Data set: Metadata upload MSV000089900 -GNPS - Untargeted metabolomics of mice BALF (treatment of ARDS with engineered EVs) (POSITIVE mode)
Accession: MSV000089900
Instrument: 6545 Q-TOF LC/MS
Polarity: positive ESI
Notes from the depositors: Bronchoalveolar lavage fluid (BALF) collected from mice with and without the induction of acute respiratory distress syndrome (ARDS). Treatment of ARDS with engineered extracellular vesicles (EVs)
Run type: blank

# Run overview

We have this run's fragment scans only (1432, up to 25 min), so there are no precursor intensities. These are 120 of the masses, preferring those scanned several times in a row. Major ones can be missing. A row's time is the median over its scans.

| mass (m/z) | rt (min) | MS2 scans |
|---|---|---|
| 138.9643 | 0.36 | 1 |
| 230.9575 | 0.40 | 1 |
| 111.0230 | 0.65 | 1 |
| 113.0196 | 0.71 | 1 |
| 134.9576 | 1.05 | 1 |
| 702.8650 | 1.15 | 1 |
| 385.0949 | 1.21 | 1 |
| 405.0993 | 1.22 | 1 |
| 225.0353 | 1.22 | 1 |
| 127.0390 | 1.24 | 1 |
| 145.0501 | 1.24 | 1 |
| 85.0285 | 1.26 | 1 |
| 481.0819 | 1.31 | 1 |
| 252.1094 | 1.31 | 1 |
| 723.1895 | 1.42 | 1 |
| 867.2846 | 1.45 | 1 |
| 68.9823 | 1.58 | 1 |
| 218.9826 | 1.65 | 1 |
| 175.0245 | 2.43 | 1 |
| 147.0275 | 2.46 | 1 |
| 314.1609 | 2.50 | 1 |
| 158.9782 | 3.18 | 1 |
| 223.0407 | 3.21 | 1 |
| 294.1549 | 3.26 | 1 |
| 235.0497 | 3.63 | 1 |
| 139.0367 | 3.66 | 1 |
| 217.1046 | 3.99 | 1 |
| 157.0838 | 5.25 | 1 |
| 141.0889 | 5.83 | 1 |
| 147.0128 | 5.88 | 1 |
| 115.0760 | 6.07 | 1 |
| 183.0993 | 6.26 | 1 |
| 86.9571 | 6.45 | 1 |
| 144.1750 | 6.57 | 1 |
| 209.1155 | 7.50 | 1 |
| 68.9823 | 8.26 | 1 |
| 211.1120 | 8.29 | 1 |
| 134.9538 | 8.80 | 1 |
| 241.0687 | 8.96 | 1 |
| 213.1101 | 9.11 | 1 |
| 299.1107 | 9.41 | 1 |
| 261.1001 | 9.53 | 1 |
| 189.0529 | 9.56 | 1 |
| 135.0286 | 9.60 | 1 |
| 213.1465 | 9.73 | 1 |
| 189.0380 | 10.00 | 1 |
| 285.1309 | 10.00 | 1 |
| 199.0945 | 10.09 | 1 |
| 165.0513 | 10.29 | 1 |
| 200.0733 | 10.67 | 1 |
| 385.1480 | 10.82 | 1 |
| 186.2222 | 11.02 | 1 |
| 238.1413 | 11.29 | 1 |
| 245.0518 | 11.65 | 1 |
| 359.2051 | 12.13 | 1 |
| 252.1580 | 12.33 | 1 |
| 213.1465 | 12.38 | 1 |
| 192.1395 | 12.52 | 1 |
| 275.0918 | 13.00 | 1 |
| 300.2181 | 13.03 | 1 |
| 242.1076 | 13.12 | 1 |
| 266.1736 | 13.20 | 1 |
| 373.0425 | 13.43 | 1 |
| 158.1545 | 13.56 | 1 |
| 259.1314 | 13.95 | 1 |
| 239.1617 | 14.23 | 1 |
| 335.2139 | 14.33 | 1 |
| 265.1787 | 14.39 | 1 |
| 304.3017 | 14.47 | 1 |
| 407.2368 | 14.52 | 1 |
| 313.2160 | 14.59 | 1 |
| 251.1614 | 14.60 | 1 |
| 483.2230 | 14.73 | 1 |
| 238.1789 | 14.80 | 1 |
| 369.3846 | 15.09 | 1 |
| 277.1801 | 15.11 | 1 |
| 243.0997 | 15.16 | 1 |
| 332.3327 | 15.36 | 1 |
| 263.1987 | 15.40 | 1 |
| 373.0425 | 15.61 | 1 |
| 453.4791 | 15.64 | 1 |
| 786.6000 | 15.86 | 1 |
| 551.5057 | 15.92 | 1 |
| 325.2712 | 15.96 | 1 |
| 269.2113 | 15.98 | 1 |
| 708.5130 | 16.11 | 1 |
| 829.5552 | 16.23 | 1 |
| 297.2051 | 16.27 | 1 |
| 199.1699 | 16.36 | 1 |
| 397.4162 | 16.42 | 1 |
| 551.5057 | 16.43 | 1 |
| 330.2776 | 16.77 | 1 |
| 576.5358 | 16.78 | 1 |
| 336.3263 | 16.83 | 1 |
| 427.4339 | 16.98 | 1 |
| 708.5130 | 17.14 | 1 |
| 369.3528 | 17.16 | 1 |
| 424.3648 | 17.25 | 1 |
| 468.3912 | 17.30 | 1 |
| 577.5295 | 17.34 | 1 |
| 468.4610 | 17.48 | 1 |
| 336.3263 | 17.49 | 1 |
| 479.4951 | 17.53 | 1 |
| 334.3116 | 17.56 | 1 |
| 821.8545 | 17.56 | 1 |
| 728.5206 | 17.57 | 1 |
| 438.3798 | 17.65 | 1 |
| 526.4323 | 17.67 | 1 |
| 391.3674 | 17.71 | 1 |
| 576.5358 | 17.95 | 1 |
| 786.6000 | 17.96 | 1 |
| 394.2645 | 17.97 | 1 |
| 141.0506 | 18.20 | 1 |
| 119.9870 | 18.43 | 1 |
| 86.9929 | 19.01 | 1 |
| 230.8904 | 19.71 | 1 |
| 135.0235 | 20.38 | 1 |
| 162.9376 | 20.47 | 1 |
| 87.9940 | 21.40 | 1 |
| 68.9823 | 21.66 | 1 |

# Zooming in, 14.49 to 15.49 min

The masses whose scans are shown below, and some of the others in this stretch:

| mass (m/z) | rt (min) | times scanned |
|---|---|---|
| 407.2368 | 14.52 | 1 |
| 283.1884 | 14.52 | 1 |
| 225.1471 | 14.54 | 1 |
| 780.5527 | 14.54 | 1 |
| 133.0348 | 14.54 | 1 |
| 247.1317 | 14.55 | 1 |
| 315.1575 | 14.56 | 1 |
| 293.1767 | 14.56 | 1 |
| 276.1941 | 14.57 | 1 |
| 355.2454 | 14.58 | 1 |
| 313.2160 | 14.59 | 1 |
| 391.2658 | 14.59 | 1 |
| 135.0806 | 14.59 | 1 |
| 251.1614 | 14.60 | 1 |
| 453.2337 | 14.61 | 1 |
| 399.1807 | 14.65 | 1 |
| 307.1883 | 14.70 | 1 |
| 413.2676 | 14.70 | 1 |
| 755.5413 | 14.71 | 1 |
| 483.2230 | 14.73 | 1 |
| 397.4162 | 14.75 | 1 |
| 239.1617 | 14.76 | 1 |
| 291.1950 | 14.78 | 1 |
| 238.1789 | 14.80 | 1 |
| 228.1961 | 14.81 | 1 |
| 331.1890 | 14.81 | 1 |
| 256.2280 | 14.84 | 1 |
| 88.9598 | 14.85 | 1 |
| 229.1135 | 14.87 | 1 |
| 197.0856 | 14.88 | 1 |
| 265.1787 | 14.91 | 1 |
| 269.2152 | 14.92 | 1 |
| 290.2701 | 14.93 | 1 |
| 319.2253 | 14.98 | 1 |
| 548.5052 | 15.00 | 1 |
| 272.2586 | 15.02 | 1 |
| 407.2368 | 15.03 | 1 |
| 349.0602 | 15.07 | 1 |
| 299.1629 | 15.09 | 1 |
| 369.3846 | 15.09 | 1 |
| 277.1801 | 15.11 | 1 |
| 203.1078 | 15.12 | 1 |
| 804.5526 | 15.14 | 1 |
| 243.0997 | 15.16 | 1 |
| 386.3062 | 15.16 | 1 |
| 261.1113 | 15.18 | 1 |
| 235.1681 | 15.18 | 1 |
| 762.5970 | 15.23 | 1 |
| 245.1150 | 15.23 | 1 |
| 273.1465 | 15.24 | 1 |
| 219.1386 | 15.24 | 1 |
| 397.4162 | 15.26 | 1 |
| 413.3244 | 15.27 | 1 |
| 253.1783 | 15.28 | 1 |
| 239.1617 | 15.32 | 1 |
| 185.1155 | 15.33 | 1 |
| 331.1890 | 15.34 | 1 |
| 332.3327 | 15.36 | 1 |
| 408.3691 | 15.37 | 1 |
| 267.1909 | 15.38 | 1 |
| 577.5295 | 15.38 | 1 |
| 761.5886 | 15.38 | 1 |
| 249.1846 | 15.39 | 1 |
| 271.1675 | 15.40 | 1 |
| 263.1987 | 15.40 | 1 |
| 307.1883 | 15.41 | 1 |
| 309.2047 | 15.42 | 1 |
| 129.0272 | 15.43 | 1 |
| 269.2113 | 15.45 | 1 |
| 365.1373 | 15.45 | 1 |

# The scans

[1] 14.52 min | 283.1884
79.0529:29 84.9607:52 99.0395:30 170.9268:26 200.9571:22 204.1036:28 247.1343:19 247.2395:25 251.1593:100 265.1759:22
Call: Neutral losses: H2O to 265.1759.

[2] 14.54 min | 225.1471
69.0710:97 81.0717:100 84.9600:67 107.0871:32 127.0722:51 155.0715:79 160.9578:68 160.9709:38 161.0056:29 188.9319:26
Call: Tentative formulas, best first: C13H21O3+ 0.10.

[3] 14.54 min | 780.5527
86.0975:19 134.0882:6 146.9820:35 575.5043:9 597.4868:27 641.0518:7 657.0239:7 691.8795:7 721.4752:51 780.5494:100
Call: Likely the lipid PC 34:2 (C42H80NO8P, [M+Na]+). Estimated probability 0.75.
Peak formulas, by exact mass: m/z 86.0975 C5H12N+ | m/z 146.9820 C2H5NaO4P+ | m/z 721.4752 C39H71NaO8P+ (loss of C3H9N) | m/z 780.5494 precursor

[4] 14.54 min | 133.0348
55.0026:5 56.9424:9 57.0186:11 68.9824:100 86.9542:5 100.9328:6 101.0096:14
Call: Probably not a sample metabolite as such: magnesium adduct ion, MgC3H9O4+. Estimated probability 0.74.

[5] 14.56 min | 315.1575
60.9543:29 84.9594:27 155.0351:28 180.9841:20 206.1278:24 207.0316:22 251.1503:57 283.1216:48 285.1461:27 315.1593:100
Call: Neutral losses: CH2O to 285.1461.

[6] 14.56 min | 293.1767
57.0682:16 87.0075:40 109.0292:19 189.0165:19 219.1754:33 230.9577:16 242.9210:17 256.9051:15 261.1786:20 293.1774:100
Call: Neutral losses: C2H2O3 to 219.1754.

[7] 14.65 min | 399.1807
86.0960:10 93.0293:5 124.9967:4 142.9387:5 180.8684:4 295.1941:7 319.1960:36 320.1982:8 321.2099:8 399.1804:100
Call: Unassigned.

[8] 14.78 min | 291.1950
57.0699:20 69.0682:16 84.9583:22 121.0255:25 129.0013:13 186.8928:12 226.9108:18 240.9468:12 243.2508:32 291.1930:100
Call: Tentative composition C16H28NaO3+. Another ion of the same compound would help confirm this.

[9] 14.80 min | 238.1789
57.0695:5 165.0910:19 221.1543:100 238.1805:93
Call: Composition C14H24NO2+; not identified further. Estimated probability 0.99.
Peak formulas, by exact mass: m/z 57.0695 C4H9+ | m/z 165.0910 C10H13O2+ (loss of C4H11N) | m/z 221.1543 C14H21O2+ (loss of NH3) | m/z 238.1805 precursor

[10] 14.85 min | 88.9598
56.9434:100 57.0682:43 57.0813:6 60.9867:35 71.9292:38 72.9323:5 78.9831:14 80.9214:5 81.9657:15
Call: Likely inorganic or metal-containing ion. Estimated probability 0.80.

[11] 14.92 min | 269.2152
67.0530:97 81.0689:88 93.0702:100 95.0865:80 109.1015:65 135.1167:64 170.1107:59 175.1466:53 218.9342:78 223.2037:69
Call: Tentative composition C16H29O3+. This scan alone may not settle the call. Estimated probability 0.76.
Chance of each structure for C16H28O3 [M+H]+: COC(C)(C)CCCC(C)CC=CC(C)=CC(=O)O, p=0.23 | 3-oxo-2-pentyl-cyclopentanehexanoic acid, CCCCCC1C(=O)CCC1CCCCCC(=O)O, p=0.04 | 8-(3,5-dimethylcyclohexyl)-1,4-dioxaspiro[4.5]decan-8-ol, CC1CC(C)CC(C2(O)CCC3(CC2)OCCO3)C1, p=0.04 | not listed, p=0.69
Peak formulas, by exact mass: m/z 67.0530 C5H7+ | m/z 81.0689 C6H9+ | m/z 93.0702 C7H9+ | m/z 95.0865 C7H11+ | m/z 109.1015 C8H13+ | m/z 135.1167 C10H15+ | m/z 175.1466 C13H19+

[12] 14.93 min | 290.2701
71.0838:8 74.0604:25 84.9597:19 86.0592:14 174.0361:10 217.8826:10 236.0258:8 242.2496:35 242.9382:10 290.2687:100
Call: Unassigned.

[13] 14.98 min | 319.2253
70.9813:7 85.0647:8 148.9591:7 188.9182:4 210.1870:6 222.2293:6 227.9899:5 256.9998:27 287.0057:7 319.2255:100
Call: Composition C18H32NaO3+; not identified further. Another ion of the same compound would help confirm this.

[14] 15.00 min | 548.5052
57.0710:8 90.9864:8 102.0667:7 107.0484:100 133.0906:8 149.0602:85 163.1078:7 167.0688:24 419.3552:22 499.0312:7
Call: [M+NH4]+ of C35H62O3; probably Irganox 1076, CCCCCCCCCCCCCCCCCCOC(=O)CCc1cc(C(C)(C)C)c(O)c(C(C)(C)C)c1 or a near isomer. Estimated probability 0.79.
Peak formulas, by exact mass: m/z 57.0710 C4H9+ | m/z 107.0484 C7H7O+ | m/z 149.0602 C9H9O2+ | m/z 419.3552 C27H47O3+

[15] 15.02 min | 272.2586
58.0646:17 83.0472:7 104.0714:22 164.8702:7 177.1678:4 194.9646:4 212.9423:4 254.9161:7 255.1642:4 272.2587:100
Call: Composition C16H34NO2+; not identified further.

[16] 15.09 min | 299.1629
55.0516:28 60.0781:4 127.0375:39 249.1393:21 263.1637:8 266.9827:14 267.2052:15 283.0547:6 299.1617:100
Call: Tentative composition C17H24NaO3+. Another ion of the same compound would help confirm this.

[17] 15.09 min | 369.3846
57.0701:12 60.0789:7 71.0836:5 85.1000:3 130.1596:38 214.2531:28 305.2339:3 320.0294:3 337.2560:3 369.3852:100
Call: Tentative composition C23H49N2O+. This scan alone may not settle the call. Estimated probability 0.69.
Peak formulas, by exact mass: m/z 57.0701 C4H9+ | m/z 85.1000 C6H13+ | m/z 130.1596 C8H20N+ | m/z 214.2531 C14H32N+ | m/z 369.3852 precursor

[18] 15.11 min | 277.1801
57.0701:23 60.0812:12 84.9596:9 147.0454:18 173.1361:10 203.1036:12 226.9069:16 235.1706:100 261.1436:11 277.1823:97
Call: Tentative composition C17H25O3+. Estimated probability 0.87.
Peak formulas, by exact mass: m/z 57.0701 C4H9+ | m/z 147.0454 C9H7O2+ | m/z 235.1706 C15H23O2+ (loss of C2H2O) | m/z 277.1823 precursor

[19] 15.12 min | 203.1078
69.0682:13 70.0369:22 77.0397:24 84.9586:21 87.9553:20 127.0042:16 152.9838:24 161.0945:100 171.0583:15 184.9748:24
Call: Composition C13H15O2+; not identified further. This scan alone may not settle the call. Some main peaks are unassigned, so the spectrum may be mixed.

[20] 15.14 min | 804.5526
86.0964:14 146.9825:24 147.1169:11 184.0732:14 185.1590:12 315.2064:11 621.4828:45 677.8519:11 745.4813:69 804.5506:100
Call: Tentatively the lipid PC 36:4 (C44H80NO8P, [M+Na]+). Estimated probability 0.58.
Peak formulas, by exact mass: m/z 86.0964 C5H12N+ | m/z 146.9825 C2H5NaO4P+ | m/z 147.1169 C11H15+ | m/z 745.4813 C41H71NaO8P+ (loss of C3H9N) | m/z 804.5506 precursor

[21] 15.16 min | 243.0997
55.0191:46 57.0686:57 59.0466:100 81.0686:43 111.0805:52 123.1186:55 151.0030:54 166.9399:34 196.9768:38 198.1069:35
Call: No confident match or formula.

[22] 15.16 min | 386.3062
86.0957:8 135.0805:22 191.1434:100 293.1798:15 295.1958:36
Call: [M+NH4]+ of C25H36O2; a weak lead is 2,2'-Methylenebis(6-tert-butyl-4-ethylphenol), CCc1cc(Cc2cc(CC)cc(C(C)(C)C)c2O)c(O)c(C(C)(C)C)c1 or something close to it. Estimated probability 0.64. Class: Benzene and substituted derivatives.
Chance of each structure for C25H36O2 [M+NH4]+: 2,2'-Methylenebis(6-tert-butyl-4-ethylphenol), CCc1cc(Cc2cc(CC)cc(C(C)(C)C)c2O)c(O)c(C(C)(C)C)c1, p=0.32 | COc1c(Cc2cc(C)cc(C(C)(C)C)c2OC)cc(C)cc1C(C)(C)C, p=0.16 | not listed, p=0.52
Peak formulas, by exact mass: m/z 135.0805 C9H11O+ | m/z 191.1434 C13H19O+

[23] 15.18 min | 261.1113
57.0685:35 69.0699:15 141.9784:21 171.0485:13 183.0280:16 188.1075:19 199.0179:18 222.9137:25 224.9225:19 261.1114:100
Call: Not annotated.

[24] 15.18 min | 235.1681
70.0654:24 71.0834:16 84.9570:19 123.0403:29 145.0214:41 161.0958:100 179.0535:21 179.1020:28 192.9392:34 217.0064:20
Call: Unassigned.

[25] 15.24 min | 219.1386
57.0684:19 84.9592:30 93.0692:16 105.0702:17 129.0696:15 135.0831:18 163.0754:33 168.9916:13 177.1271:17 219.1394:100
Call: Tentative composition C14H19O2+.

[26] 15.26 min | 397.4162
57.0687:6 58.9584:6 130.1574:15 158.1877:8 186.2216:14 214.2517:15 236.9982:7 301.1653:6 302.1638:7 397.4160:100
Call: Tentative composition C25H53N2O+.

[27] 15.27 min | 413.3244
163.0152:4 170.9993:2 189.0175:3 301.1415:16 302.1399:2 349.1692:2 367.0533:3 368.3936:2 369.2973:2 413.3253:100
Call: Composition C22H46NaO5+; not identified further. Another ion of the same compound would help confirm this.

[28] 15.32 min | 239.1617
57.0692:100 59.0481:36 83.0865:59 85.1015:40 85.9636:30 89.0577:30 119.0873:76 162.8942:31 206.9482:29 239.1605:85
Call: Tentative composition C12H24NaO3+. The call may need more than this one scan. Estimated probability 0.54.
Peak formulas, by exact mass: m/z 57.0692 C4H9+ | m/z 59.0481 C3H7O+ | m/z 83.0865 C6H11+ | m/z 85.1015 C6H13+ | m/z 119.0873 C9H11+ | m/z 239.1605 precursor

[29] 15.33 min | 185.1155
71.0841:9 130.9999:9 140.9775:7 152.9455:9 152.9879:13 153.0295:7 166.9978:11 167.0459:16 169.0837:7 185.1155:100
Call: Unassigned.

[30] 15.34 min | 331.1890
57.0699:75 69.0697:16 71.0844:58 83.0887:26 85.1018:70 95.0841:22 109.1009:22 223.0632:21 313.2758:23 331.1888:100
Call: Tentative composition C18H28NaO4+. Estimated probability 0.77.
Chance of each structure for C18H28O4 [M+Na]+: 5-O-Methylembelin, CCCCCCCCCCCC1=C(O)C(=O)C=C(OC)C1=O, p=0.22 | not listed, p=0.78
Peak formulas, by exact mass: m/z 57.0699 C4H9+ | m/z 69.0697 C5H9+ | m/z 71.0844 C5H11+ | m/z 85.1018 C6H13+ | m/z 331.1888 precursor

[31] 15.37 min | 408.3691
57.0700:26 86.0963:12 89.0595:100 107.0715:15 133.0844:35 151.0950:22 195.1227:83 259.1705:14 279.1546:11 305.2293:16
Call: [M+NH4]+ of C22H46O5; a weak lead is 2-[2-[2-(2-tetradecoxyethoxy)ethoxy]ethoxy]ethanol, CCCCCCCCCCCCCCOCCOCCOCCOCCO or something close to it. Estimated probability 0.59. Class: Organooxygen compounds. This scan alone may not settle the call.
Peak formulas, by exact mass: m/z 57.0700 C4H9+ | m/z 107.0715 C4H11O3+ | m/z 195.1227 C8H19O5+

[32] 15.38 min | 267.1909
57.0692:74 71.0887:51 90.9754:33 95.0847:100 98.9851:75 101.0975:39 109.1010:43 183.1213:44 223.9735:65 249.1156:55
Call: Unknown.

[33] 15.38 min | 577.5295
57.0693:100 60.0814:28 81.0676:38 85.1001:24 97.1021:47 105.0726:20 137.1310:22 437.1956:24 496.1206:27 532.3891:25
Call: No confident match or formula.

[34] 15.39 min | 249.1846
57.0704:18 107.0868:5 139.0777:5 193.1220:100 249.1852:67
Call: Likely 3',5'-Bis(tert-butyl)-4'-hydroxyacetophenone, CC(=O)c1cc(C(C)(C)C)c(O)c(C(C)(C)C)c1 (C16H24O2, [M+H]+). Estimated probability 0.75.
Chance of each structure for C16H24O2 [M+H]+: 3',5'-Bis(tert-butyl)-4'-hydroxyacetophenone, CC(=O)c1cc(C(C)(C)C)c(O)c(C(C)(C)C)c1, p=0.75 | 1-(3,5-ditert-butyl-2-hydroxyphenyl)ethanone, CC(=O)c1cc(C(C)(C)C)cc(C(C)(C)C)c1O, p=0.03 | 7-tert-butyl-2,2,8-trimethyl-3,4-dihydrochromen-6-ol, Cc1c2c(cc(O)c1C(C)(C)C)CCC(C)(C)O2, p=0.03 | not listed, p=0.19
Peak formulas, by exact mass: m/z 57.0704 C4H9+ (piece *C(C)(C)C) | m/z 107.0868 C8H11+ | m/z 193.1220 C12H17O2+ (piece *c1cc(C(C)=O)cc(C(C)(C)C)c1O) | m/z 249.1852 precursor

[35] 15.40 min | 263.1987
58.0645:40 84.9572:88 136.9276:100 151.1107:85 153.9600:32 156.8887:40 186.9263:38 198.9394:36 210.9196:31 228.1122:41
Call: Not annotated.

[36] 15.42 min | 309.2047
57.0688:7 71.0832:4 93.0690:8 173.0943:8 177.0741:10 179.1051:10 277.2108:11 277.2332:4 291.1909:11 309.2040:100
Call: Tentative composition C18H29O4+. Another ion of the same compound would help confirm this.

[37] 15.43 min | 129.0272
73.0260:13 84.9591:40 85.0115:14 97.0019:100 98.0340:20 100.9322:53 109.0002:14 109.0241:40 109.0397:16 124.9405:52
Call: Neutral losses: CH4O to 97.0019.

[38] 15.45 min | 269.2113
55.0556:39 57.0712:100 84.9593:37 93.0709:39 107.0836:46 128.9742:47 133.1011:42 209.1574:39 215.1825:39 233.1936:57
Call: Tentative composition C16H29O3+. Estimated probability 0.83.
Chance of each structure for C16H28O3 [M+H]+: COC(C)(C)CCCC(C)CC=CC(C)=CC(=O)O, p=0.14 | CC1(C)CCCC2(C)C1CCC1(OCCO1)C2CO, p=0.03 | not listed, p=0.83
Peak formulas, by exact mass: m/z 55.0556 C4H7+ | m/z 57.0712 C4H9+ | m/z 93.0709 C7H9+ | m/z 133.1011 C10H13+ | m/z 215.1825 C16H23+ (loss of 3 H2O)

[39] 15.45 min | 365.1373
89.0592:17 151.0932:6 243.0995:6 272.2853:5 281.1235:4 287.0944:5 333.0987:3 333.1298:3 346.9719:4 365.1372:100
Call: Tentative composition C20H22NaO5+. Another ion of the same compound would help confirm this.

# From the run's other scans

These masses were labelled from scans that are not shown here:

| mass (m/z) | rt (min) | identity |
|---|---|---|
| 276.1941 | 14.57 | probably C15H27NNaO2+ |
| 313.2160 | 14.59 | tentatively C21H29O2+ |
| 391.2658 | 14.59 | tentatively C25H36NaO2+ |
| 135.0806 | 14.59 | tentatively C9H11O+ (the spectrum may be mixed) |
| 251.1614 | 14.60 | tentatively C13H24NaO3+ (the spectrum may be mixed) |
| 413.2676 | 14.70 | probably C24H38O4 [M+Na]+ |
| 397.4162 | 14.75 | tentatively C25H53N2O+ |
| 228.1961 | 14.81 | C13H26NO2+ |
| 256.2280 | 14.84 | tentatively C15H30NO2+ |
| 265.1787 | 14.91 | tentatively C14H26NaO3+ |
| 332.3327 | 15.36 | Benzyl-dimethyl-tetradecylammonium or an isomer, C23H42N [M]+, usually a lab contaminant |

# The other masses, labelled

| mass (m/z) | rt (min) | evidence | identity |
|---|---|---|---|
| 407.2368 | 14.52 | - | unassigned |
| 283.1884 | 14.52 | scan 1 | unassigned |
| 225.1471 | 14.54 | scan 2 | unassigned |
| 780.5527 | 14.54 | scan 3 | likely PC 34:2, C42H80NO8P [M+Na]+ |
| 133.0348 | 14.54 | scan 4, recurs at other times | probably a magnesium adduct ion (perhaps background, or a peak's tail) |
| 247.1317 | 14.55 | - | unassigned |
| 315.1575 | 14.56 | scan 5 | unassigned |
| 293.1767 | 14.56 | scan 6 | unassigned |
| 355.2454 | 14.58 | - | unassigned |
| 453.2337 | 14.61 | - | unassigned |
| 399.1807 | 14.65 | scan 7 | unassigned |
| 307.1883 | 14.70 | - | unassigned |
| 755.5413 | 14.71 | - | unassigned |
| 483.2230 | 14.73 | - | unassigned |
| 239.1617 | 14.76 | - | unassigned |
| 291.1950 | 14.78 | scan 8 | tentatively C16H28NaO3+ |
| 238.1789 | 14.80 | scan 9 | C14H24NO2+ |
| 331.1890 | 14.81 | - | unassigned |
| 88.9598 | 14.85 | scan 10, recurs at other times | probably an inorganic or metal-containing ion (perhaps background, or a peak's tail) |
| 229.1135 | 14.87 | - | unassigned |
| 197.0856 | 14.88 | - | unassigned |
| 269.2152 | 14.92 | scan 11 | tentatively C16H29O3+ |
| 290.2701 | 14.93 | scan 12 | unassigned |
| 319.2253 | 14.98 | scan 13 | probably C18H32NaO3+ |
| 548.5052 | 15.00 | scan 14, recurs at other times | likely Irganox 1076 or an isomer, C35H62O3 [M+NH4]+, usually a lab contaminant (perhaps background, or a peak's tail) |
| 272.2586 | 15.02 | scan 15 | probably C16H34NO2+ |
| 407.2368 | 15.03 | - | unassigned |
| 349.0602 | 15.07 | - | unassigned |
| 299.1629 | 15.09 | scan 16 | tentatively C17H24NaO3+ |
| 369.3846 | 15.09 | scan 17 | tentatively C23H49N2O+ |
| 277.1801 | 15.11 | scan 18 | tentatively C17H25O3+ |
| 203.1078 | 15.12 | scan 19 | probably C13H15O2+ (the spectrum may be mixed) |
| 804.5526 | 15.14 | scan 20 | tentatively PC 36:4, C44H80NO8P [M+Na]+ |
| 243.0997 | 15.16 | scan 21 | unassigned |
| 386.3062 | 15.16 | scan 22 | tentatively 2,2'-Methylenebis(6-tert-butyl-4-ethylphenol) or an isomer, C25H36O2 [M+NH4]+, usually a lab contaminant |
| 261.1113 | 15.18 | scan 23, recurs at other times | unassigned (perhaps background, or a peak's tail) |
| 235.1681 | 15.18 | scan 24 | unassigned |
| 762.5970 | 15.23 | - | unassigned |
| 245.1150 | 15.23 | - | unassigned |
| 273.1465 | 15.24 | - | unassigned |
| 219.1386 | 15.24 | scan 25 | tentatively C14H19O2+ |
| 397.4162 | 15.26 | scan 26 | tentatively C25H53N2O+ |
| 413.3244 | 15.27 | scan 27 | probably C22H46NaO5+ |
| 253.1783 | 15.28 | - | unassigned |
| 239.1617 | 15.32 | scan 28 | tentatively C12H24NaO3+ |
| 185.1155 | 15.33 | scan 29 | unassigned |
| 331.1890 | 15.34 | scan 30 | tentatively C18H28NaO4+ |
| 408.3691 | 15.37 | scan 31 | tentatively 2-[2-[2-(2-tetradecoxyethoxy)ethoxy]ethoxy]ethanol or an isomer, C22H46O5 [M+NH4]+, usually a lab contaminant |
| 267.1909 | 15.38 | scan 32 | unassigned |
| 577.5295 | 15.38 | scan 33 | unassigned |
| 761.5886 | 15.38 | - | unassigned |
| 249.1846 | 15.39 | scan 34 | likely 3',5'-Bis(tert-butyl)-4'-hydroxyacetophenone, C16H24O2 [M+H]+, usually a lab contaminant |
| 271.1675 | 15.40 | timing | probably [M+Na]+ of the molecule that gives 249.1846 (likely 3',5'-Bis(tert-butyl)-4'-hydroxyacetophenone), usually a lab contaminant |
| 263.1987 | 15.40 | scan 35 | unassigned |
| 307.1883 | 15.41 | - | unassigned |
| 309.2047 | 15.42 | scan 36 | tentatively C18H29O4+ |
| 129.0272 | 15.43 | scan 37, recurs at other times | unassigned (perhaps background, or a peak's tail) |
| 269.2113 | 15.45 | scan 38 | tentatively C16H29O3+ |
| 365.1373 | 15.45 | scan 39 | tentatively C20H22NaO5+ |

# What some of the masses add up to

- At 15.39 min, 2 masses probably come from one molecule, likely 3',5'-Bis(tert-butyl)-4'-hydroxyacetophenone (C16H24O2), usually a lab contaminant: 249.1846 [M+H]+ and 271.1675 [M+Na]+.